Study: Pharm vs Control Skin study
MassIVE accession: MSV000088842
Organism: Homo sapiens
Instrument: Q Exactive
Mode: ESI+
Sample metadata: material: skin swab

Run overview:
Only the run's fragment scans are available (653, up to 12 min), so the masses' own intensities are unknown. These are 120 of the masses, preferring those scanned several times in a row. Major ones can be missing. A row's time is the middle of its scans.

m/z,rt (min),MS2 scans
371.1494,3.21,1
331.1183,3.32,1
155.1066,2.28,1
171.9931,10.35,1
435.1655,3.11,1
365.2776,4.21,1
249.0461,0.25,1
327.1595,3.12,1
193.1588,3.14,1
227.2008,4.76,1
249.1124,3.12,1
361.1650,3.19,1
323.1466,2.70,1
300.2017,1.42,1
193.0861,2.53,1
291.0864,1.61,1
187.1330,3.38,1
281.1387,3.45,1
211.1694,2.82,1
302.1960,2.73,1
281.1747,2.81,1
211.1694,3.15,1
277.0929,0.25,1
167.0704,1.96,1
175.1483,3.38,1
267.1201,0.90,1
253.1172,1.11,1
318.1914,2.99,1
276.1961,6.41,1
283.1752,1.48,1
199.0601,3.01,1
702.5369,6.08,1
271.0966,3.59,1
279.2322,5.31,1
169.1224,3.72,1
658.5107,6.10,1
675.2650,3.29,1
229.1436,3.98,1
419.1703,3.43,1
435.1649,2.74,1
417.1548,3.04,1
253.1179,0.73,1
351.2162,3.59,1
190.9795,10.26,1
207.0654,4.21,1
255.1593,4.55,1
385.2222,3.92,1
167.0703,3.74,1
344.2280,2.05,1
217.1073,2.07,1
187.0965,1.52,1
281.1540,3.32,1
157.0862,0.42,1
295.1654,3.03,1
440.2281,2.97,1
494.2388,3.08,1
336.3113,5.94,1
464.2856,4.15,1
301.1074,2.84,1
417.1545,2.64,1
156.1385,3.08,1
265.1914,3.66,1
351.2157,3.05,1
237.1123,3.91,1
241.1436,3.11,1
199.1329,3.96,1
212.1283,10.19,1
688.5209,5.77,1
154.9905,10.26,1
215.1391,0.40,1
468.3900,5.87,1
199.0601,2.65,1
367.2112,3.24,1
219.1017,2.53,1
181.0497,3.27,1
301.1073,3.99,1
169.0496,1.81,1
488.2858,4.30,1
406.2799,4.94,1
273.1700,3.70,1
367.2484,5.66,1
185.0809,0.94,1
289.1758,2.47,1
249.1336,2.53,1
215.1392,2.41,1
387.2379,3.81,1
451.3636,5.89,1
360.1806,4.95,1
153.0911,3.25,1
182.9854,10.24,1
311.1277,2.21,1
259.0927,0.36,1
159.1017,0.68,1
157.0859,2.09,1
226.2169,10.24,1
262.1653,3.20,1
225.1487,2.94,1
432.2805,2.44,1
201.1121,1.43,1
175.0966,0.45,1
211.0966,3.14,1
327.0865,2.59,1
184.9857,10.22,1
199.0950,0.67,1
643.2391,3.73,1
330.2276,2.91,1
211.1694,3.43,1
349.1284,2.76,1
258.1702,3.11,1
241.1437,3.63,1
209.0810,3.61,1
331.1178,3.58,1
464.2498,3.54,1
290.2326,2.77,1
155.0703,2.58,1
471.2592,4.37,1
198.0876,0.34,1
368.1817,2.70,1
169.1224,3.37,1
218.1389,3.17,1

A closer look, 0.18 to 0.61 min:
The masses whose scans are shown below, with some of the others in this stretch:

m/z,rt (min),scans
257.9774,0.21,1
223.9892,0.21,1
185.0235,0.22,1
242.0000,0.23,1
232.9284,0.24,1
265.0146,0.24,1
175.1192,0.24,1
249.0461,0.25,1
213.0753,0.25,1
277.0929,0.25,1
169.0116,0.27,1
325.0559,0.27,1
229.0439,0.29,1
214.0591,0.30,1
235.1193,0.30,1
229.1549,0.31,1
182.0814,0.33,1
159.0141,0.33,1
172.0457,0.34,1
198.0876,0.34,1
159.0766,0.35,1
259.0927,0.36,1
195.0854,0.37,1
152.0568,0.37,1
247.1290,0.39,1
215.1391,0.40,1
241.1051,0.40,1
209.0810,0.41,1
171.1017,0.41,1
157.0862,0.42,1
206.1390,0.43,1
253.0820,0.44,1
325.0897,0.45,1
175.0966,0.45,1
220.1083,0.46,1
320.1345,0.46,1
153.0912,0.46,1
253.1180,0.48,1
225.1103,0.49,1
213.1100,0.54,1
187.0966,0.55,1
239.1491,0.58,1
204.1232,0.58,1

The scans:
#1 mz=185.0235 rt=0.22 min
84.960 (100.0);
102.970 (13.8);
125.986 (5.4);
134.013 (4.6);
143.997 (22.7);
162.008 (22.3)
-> Likely calcium adduct ion: CaC5H9N2O3+.

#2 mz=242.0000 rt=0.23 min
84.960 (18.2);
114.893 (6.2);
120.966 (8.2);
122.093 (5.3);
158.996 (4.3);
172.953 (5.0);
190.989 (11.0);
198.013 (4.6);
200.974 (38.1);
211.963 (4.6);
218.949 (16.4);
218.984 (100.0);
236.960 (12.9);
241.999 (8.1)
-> Likely inorganic or metal-containing ion.

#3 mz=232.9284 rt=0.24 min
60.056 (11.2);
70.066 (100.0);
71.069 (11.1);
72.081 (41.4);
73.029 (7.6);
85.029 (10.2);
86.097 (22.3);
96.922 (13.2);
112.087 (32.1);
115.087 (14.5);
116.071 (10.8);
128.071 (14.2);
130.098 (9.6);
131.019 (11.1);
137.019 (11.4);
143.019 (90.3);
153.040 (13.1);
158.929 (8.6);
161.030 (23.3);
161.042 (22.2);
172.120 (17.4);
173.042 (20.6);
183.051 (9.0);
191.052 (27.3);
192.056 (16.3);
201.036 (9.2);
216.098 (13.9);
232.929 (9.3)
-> No formula scored well. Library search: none.

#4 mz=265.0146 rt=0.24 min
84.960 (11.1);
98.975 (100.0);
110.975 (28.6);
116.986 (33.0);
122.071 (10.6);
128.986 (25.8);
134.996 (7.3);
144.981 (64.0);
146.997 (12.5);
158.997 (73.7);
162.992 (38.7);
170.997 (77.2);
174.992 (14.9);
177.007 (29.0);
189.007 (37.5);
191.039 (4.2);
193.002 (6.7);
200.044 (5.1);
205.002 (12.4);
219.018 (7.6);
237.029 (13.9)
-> Likely calcium adduct ion: CaC12H10O3Na+.

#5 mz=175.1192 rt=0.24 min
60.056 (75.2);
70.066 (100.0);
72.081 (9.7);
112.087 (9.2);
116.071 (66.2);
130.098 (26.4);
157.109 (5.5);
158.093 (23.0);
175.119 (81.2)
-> Neutral formula C6H14N4O2 ([M+H]+); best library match Arginine, SMILES N=C(N)NCCCC(N)C(=O)O.
Peak formulas, by exact mass:
70.066: C4H8N+
72.081: C4H10N+
112.087: C5H10N3+ (loss of CH5NO2)
116.071: C5H10NO2+ from *CCCC(N)C(=O)O
130.098: C5H12N3O+ (loss of CH3NO)
157.109: C6H13N4O+ (loss of H2O)
158.093: C6H12N3O2+ (loss of NH3)
175.119: precursor

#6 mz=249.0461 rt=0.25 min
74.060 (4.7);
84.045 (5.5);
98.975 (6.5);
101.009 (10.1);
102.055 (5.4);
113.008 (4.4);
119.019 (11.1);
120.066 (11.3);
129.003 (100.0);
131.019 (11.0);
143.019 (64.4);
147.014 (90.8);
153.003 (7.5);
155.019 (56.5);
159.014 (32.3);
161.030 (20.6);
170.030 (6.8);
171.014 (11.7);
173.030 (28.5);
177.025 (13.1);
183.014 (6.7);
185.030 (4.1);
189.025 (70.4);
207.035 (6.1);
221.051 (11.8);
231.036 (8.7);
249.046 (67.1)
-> Mass differences fit CO to 221.051, C2H4O2 to 189.025. No formula scored well. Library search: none.

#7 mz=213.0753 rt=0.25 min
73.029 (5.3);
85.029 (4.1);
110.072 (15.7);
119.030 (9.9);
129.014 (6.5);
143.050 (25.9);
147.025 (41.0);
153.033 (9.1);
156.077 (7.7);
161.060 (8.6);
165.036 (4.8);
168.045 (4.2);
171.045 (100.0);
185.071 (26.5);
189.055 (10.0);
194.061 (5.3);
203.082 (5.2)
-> Elutes with scan 5, and together they fit one molecule, C6H14N4O2, as [M+H]+ there and [M+K]+ here. Without that clue: Low-mass fragments fit 156.077 C6H10N3O2+, 110.072 C5H8N3+, 73.029 C3H5O2+. Commonly read as 110.072 (histidine immonium), though other structures fit. No formula scored well. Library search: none.

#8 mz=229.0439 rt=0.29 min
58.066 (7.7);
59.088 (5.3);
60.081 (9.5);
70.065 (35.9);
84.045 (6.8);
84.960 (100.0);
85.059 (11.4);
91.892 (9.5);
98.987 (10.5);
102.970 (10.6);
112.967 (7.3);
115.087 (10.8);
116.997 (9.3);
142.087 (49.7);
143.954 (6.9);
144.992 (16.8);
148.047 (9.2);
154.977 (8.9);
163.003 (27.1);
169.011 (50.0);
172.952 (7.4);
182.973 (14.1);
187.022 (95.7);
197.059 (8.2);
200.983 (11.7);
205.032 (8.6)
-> Low-mass fragments fit 84.045 C4H6NO+. No formula scored well. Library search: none.

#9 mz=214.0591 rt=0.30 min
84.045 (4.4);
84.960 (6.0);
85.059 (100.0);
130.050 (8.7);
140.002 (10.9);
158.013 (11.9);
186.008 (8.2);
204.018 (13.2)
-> Best ion formula, uncertain: C6H13KN3O3+. Another ion of the same compound would help confirm this. Some main peaks are unassigned, so the spectrum may be mixed.

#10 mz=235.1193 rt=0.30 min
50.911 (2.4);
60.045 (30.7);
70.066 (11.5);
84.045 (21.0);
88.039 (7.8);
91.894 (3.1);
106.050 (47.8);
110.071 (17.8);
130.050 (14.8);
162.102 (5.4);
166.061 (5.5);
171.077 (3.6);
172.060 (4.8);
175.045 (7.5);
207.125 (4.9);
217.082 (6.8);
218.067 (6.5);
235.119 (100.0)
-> Composition C11H15N4O2+; not identified further.
Peak formulas, by exact mass:
60.045: C2H6NO+
70.066: C4H8N+
84.045: C4H6NO+
88.039: C3H6NO2+
110.071: C5H8N3+
162.102: C9H12N3+ (loss of C2H3NO2)
166.061: C7H8N3O2+ (loss of C4H7N)
207.125: C10H15N4O+ (loss of CO)
235.119: precursor

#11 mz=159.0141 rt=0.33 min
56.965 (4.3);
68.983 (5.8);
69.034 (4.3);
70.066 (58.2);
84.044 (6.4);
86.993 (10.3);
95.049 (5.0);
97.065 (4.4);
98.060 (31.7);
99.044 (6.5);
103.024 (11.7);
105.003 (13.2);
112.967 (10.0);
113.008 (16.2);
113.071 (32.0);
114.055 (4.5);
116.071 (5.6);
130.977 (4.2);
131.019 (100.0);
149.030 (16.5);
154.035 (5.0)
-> Mass differences fit CO to 131.019, CH2O2 to 113.008. No formula scored well. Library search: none.

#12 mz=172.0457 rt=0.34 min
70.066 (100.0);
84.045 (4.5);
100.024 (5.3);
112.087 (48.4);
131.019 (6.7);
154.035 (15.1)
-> Mass differences fit H2O to 154.035. No formula scored well. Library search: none.

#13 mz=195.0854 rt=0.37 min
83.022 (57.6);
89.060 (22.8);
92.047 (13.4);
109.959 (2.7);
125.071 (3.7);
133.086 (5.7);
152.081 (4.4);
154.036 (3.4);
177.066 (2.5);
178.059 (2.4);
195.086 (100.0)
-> Likely formula C6H12N4O2 ([M+Na]+, ion C6H12N4NaO2+).
Chance of each structure for C6H12N4O2 [M+Na]+:
NC(=O)NC1CCCN1C(N)=O (in silico), p=0.16
Crotonylidene diurea, CC1CC(NC(N)=O)NC(=O)N1, p=0.10
none of these, p=0.74
Peak formulas, by exact mass:
89.060: C4H9O2+
92.047: C4H7NNa+
125.071: C6H9N2O+ (loss of H3N2NaO)
178.059: C6H9N3NaO2+ (loss of NH3)
195.086: precursor

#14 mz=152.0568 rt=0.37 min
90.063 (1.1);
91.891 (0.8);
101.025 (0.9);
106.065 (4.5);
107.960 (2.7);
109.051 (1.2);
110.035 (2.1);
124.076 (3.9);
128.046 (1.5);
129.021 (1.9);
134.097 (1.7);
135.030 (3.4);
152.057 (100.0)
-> Composition C5H6N5O+; not identified further.

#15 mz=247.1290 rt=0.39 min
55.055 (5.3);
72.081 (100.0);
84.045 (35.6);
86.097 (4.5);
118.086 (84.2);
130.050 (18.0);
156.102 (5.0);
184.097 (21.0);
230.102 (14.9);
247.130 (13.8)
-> [M+H]+ of C10H18N2O5, probably gamma-glutamylvaline, CC(C)C(NC(=O)CCC(N)C(=O)O)C(=O)O. Likely class: Carboxylic acids and derivatives.
Chance of each structure for C10H18N2O5 [M+H]+:
gamma-glutamylvaline, CC(C)C(NC(=O)CCC(N)C(=O)O)C(=O)O, p=0.71
2-amino-5-[[(1S)-1-carboxybutyl]amino]-5-oxopentanoic acid, CCCC(NC(=O)CCC(N)C(=O)O)C(=O)O, p=0.04
none of these, p=0.25
Peak formulas, by exact mass:
55.055: C4H7+
72.081: C4H10N+ valine immonium
84.045: C4H6NO+
86.097: C5H12N+
118.086: C5H12NO2+ from *NC(C(=O)O)C(C)C
130.050: C5H8NO3+ from *C(=O)CCC(N)C(=O)O
156.102: C8H14NO2+ (loss of C2H5NO3)
184.097: C9H14NO3+ (loss of CH5NO2)
230.102: C10H16NO5+ (loss of NH3)
247.130: precursor

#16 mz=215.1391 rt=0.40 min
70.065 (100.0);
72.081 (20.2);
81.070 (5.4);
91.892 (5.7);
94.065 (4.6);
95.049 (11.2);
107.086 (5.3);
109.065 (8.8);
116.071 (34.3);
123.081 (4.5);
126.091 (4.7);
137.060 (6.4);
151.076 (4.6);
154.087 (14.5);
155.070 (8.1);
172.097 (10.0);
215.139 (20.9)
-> Likely formula C10H18N2O3 ([M+H]+, ion C10H19N2O3+). Likely class: Carboxylic acids and derivatives.
Chance of each structure for C10H18N2O3 [M+H]+:
H-Pro-Val-OH, CC(C)C(NC(=O)C1CCCN1)C(=O)O, p=0.11
none of these, p=0.89
Peak formulas, by exact mass:
70.065: C4H8N+
72.081: C4H10N+
81.070: C6H9+
94.065: C6H8N+
95.049: C6H7O+
107.086: C8H11+
109.065: C7H9O+
116.071: C5H10NO2+ (loss of C5H9NO)
123.081: C8H11O+ (loss of C2H8N2O2)
126.091: C7H12NO+ (loss of C3H7NO2)
137.060: C8H9O2+
151.076: C9H11O2+
154.087: C8H12NO2+ (loss of C2H7NO)
155.070: C8H11O3+ (loss of C2H8N2)
172.097: C8H14NO3+ (loss of C2H5N)
215.139: precursor

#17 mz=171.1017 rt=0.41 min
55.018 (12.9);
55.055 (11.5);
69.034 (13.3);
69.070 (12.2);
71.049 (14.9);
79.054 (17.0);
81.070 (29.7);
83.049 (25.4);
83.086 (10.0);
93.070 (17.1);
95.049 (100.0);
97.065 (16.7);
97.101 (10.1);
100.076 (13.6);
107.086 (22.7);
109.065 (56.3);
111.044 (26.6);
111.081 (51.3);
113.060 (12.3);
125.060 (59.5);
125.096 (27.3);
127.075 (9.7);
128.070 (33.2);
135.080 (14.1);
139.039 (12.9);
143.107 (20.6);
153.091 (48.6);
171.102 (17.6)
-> Likely formula C9H14O3 ([M+H]+, ion C9H15O3+).
Peak formulas, by exact mass:
55.018: C3H3O+
55.055: C4H7+
69.034: C4H5O+
69.070: C5H9+
71.049: C4H7O+
79.054: C6H7+ (loss of C3H8O3)
81.070: C6H9+ (loss of C3H6O3)
83.049: C5H7O+ (loss of C4H8O2)
83.086: C6H11+ (loss of C3H4O3)
93.070: C7H9+ (loss of C2H6O3)
95.049: C6H7O+ (loss of C3H8O2)
97.065: C6H9O+ (loss of C3H6O2)
97.101: C7H13+ (loss of C2H2O3)
107.086: C8H11+ (loss of CH2O2 + H2O)
109.065: C7H9O+ (loss of C2H6O2)
111.044: C6H7O2+ (loss of C3H8O)
111.081: C7H11O+ (loss of C2H4O2)
113.060: C6H9O2+ (loss of C3H6O)
125.060: C7H9O2+ (loss of C2H6O)
125.096: C8H13O+ (loss of CH2O2)
127.075: C7H11O2+ (loss of C2H4O)
135.080: C9H11O+ (loss of 2 H2O)
143.107: C8H15O2+ (loss of CO)
153.091: C9H13O2+ (loss of H2O)
171.102: precursor

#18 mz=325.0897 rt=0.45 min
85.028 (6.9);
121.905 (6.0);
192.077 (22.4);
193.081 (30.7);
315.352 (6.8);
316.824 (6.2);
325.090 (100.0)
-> Composition C13H18NaO8+; not identified further. Another ion of the same compound would help confirm this.

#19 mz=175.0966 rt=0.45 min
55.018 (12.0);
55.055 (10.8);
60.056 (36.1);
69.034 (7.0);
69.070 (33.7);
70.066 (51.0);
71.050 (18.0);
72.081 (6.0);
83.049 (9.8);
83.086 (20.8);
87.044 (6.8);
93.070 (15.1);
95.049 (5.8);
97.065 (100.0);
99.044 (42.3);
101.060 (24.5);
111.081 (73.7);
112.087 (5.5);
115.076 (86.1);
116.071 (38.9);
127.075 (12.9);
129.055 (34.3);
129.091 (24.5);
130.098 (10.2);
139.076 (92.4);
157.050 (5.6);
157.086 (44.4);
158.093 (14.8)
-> Mass differences fit H2O to 157.086, 2 H2O to 139.076, C2H4O2 to 115.076, CH2O2 + H2O to 111.081. Low-mass fragments fit 157.086 C8H13O3+, 130.098 C5H12N3O+, 129.091 C7H13O2+, 129.055 C6H9O3+, 127.075 C7H11O2+, 116.071 C5H10NO2+, 115.076 C6H11O2+, 112.087 C5H10N3+, 111.081 C7H11O+, 101.060 C5H9O2+, 99.044 C5H7O2+, 97.065 C6H9O+, 87.044 C4H7O2+, 83.086 C6H11+, 83.049 C5H7O+, 72.081 C4H10N+, 71.050 C4H7O+, 70.066 C4H8N+, 69.070 C5H9+, 69.034 C4H5O+, 55.055 C4H7+, 55.018 C3H3O+. Commonly read as 70.066 (proline immonium), though other structures fit. No formula scored well. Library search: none.

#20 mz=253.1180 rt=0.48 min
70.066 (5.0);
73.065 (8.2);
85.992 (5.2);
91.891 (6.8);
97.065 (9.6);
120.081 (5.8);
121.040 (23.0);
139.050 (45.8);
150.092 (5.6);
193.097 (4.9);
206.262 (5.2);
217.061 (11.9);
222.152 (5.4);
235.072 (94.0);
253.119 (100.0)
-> Likely formula C12H16N2O4 ([M+H]+, ion C12H17N2O4+).

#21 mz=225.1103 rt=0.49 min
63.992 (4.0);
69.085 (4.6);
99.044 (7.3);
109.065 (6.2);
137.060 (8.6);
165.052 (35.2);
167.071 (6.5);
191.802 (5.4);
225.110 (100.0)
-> Best ion formula, uncertain: C10H18NaO4+. A better scan would help confirm this.
Peak formulas, by exact mass:
99.044: C5H7O2+
109.065: C7H9O+
137.060: C8H9O2+
165.052: C7H10NaO3+ (loss of C3H8O)
225.110: precursor

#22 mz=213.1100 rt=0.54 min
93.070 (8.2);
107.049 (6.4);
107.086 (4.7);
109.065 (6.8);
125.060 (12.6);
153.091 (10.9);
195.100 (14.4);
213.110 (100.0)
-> Best ion formula, uncertain: C9H18NaO4+.
Peak formulas, by exact mass:
93.070: C7H9+
107.049: C7H7O+
107.086: C8H11+
109.065: C7H9O+
125.060: C7H9O2+
153.091: C9H13O2+
195.100: C9H16NaO3+ (loss of H2O)
213.110: precursor

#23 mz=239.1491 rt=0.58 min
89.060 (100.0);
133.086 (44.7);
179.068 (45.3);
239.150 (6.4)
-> [M+H]+ of C10H22O6, probably pentaethylene glycol, OCCOCCOCCOCCOCCO.
Chance of each structure for C10H22O6 [M+H]+:
pentaethylene glycol, OCCOCCOCCOCCOCCO, p=0.77
none of these, p=0.23
Peak formulas, by exact mass:
89.060: C4H9O2+ from *CCOCCO
133.086: C6H13O3+ from *CCOCCOCCO
239.150: precursor

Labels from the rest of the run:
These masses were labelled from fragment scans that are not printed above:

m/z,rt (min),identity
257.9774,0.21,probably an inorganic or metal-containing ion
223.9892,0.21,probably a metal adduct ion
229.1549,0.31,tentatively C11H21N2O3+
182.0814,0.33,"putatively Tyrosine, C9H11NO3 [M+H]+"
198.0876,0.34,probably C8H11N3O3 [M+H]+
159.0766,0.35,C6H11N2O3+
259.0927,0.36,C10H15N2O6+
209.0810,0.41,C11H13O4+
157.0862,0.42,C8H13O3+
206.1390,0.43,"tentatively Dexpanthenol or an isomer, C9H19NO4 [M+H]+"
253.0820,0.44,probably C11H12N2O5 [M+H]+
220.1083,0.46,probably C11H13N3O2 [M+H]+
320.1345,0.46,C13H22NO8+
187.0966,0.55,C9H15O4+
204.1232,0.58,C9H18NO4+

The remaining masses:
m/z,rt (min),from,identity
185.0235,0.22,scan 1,probably a calcium adduct ion
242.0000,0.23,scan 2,probably an inorganic or metal-containing ion
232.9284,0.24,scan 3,unassigned
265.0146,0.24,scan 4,probably a calcium adduct ion
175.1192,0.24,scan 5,"putatively Arginine, C6H14N4O2 [M+H]+"
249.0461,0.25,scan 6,unassigned
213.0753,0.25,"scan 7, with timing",probably [M+K]+ of the molecule that gives 175.1192 (putatively Arginine)
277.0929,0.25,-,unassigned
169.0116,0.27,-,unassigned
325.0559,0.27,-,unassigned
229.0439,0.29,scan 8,unassigned
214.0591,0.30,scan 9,tentatively C6H13KN3O3+ (the spectrum may be mixed)
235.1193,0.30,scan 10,C11H15N4O2+
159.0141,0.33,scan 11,unassigned
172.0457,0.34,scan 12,unassigned
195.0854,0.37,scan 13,probably C6H12N4O2 [M+Na]+
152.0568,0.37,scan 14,probably C5H6N5O+
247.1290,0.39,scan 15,"likely gamma-glutamylvaline, C10H18N2O5 [M+H]+"
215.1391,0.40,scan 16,probably C10H18N2O3 [M+H]+
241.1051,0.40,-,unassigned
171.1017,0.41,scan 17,probably C9H14O3 [M+H]+
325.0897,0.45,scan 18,probably C13H18NaO8+
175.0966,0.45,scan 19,unassigned
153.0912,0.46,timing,probably [M+H-H2O]+ of the molecule that gives 171.1017 (C9H14O3)
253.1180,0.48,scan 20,probably C12H16N2O4 [M+H]+
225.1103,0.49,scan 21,tentatively C10H18NaO4+
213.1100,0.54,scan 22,tentatively C9H18NaO4+
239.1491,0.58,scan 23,"likely pentaethylene glycol, C10H22O6 [M+H]+, usually a lab contaminant"

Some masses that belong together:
- At 0.24 min, 2 masses probably come from one molecule, putatively Arginine (C6H14N4O2): 175.1192 [M+H]+ and 213.0753 [M+K]+.
- At 0.41 min, 2 masses probably come from one molecule, C9H14O3: 171.1017 [M+H]+ and 153.0912 [M+H-H2O]+.